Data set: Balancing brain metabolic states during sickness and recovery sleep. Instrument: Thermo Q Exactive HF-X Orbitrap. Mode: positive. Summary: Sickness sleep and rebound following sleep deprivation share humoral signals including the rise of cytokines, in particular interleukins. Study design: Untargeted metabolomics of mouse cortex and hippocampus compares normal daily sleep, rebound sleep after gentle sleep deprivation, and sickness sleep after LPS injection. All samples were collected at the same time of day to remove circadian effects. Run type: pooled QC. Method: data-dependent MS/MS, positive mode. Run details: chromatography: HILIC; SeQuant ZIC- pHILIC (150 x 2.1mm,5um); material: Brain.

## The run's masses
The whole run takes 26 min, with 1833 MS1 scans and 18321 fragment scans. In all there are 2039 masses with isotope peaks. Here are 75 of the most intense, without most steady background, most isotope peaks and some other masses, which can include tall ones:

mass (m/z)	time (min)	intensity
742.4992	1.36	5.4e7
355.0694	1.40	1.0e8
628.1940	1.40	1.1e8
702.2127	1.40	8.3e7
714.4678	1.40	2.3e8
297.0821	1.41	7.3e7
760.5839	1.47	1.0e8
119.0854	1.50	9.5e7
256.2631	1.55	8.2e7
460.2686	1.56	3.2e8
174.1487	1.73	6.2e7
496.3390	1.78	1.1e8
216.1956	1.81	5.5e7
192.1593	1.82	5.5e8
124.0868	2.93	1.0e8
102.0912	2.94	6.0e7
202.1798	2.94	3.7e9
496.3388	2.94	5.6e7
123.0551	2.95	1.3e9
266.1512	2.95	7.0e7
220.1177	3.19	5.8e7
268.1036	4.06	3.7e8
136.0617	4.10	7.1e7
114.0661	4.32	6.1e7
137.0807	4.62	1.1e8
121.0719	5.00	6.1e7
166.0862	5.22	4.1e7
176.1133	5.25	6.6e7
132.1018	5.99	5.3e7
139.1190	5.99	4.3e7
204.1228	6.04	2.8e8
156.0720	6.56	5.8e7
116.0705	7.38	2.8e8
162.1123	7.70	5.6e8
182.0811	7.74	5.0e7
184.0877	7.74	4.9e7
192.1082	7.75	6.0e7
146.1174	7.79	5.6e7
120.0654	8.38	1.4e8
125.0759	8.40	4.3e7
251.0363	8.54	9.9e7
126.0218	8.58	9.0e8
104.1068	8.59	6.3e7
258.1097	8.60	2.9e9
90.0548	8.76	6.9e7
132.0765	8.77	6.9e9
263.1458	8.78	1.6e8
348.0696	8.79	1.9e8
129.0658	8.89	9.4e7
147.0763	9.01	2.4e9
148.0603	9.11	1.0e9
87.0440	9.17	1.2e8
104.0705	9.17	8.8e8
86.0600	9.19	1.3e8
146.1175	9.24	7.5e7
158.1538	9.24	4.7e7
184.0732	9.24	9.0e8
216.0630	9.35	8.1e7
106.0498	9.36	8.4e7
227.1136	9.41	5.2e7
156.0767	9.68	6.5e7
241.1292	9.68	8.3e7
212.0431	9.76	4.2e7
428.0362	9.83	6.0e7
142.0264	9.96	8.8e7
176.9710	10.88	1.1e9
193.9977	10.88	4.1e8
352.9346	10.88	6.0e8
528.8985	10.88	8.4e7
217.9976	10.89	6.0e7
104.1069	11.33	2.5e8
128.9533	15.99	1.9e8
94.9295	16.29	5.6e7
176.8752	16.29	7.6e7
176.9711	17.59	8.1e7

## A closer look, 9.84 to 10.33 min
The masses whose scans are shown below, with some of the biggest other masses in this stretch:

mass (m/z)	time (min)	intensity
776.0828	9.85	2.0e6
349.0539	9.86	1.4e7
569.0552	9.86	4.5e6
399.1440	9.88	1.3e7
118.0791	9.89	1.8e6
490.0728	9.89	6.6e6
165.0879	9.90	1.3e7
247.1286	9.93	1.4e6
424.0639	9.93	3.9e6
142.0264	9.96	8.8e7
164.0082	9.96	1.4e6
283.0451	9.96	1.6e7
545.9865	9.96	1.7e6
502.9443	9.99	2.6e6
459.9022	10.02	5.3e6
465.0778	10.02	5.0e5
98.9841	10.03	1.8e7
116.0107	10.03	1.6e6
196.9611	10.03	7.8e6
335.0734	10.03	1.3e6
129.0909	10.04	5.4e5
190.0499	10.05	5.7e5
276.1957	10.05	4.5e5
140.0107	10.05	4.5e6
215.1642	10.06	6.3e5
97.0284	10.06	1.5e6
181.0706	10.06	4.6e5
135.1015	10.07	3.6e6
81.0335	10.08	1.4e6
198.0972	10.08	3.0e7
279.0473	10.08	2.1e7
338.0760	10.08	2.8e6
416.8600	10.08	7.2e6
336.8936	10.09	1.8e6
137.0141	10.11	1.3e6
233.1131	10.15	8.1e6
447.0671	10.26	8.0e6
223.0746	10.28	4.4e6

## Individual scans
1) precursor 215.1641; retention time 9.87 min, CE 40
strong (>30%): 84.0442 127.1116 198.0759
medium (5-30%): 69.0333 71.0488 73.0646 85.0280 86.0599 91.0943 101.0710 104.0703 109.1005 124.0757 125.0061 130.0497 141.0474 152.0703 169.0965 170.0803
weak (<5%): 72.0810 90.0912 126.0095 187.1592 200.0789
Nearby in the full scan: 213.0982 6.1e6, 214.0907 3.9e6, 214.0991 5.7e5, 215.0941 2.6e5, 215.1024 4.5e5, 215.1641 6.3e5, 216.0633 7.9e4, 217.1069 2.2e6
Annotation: The ion is C12H23O3+. A better scan would help confirm this. Much of the strong signal is not assigned to this ion. The spectrum may be mixed.

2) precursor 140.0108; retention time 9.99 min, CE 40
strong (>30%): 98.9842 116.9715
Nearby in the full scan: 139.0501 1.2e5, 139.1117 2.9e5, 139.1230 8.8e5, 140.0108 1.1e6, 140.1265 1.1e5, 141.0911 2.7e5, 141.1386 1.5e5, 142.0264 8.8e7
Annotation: The ion is C2H7NO4P+.

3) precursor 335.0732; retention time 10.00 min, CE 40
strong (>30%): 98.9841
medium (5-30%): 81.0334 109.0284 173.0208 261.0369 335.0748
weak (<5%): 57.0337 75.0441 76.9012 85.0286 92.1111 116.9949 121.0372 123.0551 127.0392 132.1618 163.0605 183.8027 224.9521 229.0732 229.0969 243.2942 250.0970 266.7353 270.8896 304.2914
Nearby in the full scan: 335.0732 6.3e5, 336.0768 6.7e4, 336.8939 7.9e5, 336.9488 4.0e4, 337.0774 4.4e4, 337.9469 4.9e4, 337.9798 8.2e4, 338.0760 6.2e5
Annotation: Assigned ions: 261.0369 C6H14O9P+, 173.0208 C3H10O6P+, 98.9841 H4O4P+. Likely formula C9H19O11P ([M+H]+, ion C9H20O11P+). Class: Glycerophospholipids.
Chance of each structure for C9H19O11P [M+H]+:
- Glycerylphosphoinositol, O=P(O)(OCC(O)CO)OC1C(O)C(O)C(O)C(O)C1O: 0.39
- O=P(O)(OCC(O)CO)OC1OC(CO)C(O)C(O)C1O: 0.04
- O=P(O)(OC(CO)CO)OC1C(O)C(O)C(O)C(O)C1O (in silico): 0.03
- none of these: 0.54

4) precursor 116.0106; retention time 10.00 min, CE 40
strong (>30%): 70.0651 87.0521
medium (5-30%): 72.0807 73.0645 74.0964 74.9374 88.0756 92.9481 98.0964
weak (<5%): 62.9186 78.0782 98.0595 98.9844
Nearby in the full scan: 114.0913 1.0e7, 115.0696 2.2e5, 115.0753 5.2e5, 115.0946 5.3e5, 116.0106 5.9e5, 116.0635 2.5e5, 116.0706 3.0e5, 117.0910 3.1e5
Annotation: No formula scored well. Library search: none. The spectrum may be mixed.

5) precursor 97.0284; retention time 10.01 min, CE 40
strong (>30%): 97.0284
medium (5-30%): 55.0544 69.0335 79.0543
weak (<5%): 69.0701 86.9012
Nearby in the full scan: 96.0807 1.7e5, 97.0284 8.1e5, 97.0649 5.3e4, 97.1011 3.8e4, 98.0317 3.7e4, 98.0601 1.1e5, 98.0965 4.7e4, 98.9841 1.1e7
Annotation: Precursor loses CO to 69.0335. Likely formula C5H4O2 ([M+H]+, ion C5H5O2+).
Chance of each structure for C5H4O2 [M+H]+:
- Furfural, O=Cc1ccco1: 0.17
- 3-Furaldehyde, O=Cc1ccoc1: 0.08
- 2-Pyrone, O=c1cccco1: 0.04
- 4-Pyrone, O=c1ccocc1: 0.03
- none of these: 0.68

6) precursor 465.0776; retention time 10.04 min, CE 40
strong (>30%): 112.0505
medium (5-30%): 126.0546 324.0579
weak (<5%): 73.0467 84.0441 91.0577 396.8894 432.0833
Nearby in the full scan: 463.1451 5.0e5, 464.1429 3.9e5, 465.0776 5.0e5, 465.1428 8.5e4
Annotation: Precursor loses C2H8NO4P to 324.0579. By mass alone: 126.0546 C6H8NO2+, 112.0505 C4H6N3O+. No formula scored well. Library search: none.

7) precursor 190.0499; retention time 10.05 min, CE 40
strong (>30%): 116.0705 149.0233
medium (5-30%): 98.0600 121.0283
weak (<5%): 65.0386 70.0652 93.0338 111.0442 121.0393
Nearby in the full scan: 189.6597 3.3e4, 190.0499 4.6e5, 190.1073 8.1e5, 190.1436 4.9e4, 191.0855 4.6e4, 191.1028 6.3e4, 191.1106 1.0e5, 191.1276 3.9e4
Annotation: Tentative composition C10H8NO3+. The spectrum may be mixed.

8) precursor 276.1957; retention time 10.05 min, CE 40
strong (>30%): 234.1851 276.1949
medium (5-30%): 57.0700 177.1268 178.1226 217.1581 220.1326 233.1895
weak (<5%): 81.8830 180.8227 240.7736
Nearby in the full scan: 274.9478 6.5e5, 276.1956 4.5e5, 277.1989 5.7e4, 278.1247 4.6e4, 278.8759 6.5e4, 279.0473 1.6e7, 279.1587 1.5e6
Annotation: Fragment formulas: 234.1851 C15H24NO+, 233.1895 C16H25O+, 177.1268 C12H17O+, 57.0700 C4H9+. The ion is C17H26NO2+.

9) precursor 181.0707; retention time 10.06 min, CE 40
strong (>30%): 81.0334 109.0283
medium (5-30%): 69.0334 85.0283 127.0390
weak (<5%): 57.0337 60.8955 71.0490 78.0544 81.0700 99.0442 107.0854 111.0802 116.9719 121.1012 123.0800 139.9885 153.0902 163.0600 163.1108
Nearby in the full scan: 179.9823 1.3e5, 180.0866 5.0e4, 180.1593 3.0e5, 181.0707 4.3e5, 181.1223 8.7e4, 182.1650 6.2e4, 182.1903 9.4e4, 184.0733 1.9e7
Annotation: Fragments: 109.0283 C6H5O2+, 85.0283 C4H5O2+, 81.0334 C5H5O+, 69.0334 C4H5O+. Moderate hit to myo-Inositol, OC1C(O)C(O)C(O)C(O)C1O; C6H12O6 as [M+H]+. The formula is firmer than the structure. Class: Organooxygen compounds.

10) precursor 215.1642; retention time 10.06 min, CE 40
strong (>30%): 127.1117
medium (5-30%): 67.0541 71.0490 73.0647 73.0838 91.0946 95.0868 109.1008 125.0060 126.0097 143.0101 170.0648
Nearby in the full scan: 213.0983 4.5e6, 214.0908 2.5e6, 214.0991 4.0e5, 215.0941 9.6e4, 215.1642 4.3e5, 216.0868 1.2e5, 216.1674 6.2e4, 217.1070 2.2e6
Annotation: Likely formula C12H22O3 ([M+H]+, ion C12H23O3+).

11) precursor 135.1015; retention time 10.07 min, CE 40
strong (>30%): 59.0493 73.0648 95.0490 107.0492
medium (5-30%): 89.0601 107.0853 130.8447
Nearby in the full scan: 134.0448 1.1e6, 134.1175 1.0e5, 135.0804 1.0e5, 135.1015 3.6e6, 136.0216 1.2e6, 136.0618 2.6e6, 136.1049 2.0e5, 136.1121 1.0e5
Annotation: Likely formula C6H14O3 ([M+H]+, ion C6H15O3+). Class: Organooxygen compounds.

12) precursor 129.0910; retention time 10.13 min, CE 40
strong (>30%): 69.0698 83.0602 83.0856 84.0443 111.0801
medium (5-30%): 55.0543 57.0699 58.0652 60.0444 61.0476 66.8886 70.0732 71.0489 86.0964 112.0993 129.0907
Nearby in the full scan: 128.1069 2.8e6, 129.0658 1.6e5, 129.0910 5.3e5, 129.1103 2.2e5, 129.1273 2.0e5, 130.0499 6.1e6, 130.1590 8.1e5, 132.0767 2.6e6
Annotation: Precursor loses H2O to 111.0801, CH2O2 to 83.0856, C2H4O2 to 69.0698. Likely formula C7H12O2 ([M+H]+, ion C7H13O2+). The spectrum may be mixed.

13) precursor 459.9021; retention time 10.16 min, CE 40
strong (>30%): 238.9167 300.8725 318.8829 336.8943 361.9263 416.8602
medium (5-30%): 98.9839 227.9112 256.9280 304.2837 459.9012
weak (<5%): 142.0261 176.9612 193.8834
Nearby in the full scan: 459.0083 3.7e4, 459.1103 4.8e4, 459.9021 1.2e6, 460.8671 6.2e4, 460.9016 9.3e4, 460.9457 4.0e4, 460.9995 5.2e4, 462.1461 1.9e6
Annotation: Reads as inorganic or metal-containing ion.

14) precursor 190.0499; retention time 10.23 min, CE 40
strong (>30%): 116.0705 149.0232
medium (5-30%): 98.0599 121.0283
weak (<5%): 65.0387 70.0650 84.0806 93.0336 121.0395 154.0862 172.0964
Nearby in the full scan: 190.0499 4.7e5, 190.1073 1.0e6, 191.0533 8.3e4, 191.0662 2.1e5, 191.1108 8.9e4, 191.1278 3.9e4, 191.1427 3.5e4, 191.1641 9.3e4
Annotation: Tentative composition C10H8NO3+. The spectrum may be mixed.

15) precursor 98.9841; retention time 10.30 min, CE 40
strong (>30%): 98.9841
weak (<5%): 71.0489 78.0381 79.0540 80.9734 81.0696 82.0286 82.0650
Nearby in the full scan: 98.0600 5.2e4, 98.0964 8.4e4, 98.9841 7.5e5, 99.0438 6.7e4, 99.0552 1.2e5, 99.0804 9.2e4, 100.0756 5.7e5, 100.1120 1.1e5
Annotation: Precursor loses H2O to 80.9734. The ion is H4O4P+. May be an in-source fragment.

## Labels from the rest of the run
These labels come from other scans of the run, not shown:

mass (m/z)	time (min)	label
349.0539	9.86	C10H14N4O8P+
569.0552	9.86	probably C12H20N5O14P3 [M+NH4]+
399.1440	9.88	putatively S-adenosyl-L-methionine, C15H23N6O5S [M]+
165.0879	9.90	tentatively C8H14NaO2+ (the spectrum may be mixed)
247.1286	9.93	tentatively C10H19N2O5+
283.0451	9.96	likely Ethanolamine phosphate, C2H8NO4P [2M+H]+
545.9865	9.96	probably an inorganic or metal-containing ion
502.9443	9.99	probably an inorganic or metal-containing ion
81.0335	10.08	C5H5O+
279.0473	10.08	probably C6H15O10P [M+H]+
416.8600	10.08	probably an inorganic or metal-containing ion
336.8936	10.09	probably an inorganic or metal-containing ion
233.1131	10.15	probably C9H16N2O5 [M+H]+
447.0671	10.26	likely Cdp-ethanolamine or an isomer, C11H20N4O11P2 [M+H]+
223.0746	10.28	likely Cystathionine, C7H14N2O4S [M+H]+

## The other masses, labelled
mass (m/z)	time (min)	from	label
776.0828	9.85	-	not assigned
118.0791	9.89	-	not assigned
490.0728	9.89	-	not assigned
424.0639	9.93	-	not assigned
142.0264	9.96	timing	probably [M+H]+ of the molecule that gives 283.0451 (likely Ethanolamine phosphate)
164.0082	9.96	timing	probably [M+Na]+ of the molecule that gives 283.0451 (likely Ethanolamine phosphate)
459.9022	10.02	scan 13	probably an inorganic or metal-containing ion
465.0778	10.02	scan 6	not assigned
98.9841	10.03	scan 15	probably H4O4P+
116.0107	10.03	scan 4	not assigned
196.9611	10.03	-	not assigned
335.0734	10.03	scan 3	probably C9H19O11P [M+H]+
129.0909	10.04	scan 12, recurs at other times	probably C7H12O2 [M+H]+ (the spectrum may be mixed) (perhaps background, or a peak's tail)
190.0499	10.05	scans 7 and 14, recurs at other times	tentatively C10H8NO3+ (the spectrum may be mixed) (perhaps background, or a peak's tail)
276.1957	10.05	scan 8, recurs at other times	C17H26NO2+ (perhaps background, or a peak's tail)
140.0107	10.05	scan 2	C2H7NO4P+
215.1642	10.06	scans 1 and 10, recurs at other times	probably C12H22O3 [M+H]+ (perhaps background, or a peak's tail)
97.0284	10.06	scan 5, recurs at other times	probably C5H4O2 [M+H]+ (perhaps background, or a peak's tail)
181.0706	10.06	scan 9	tentatively myo-Inositol or an isomer, C6H12O6 [M+H]+
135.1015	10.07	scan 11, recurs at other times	probably C6H14O3 [M+H]+ (perhaps background, or a peak's tail)
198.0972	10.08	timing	probably [M+NH4]+ of the molecule that gives 181.0706 (tentatively myo-Inositol or an isomer)
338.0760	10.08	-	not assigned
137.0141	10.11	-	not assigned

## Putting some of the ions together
- At 9.96 min, 3 masses probably come from one molecule, likely Ethanolamine phosphate (C2H8NO4P): 283.0451 [2M+H]+, 142.0264 [M+H]+ and 164.0082 [M+Na]+.
- At 10.06 min, 2 masses probably come from one molecule, tentatively myo-Inositol or an isomer (C6H12O6): 181.0706 [M+H]+ and 198.0972 [M+NH4]+.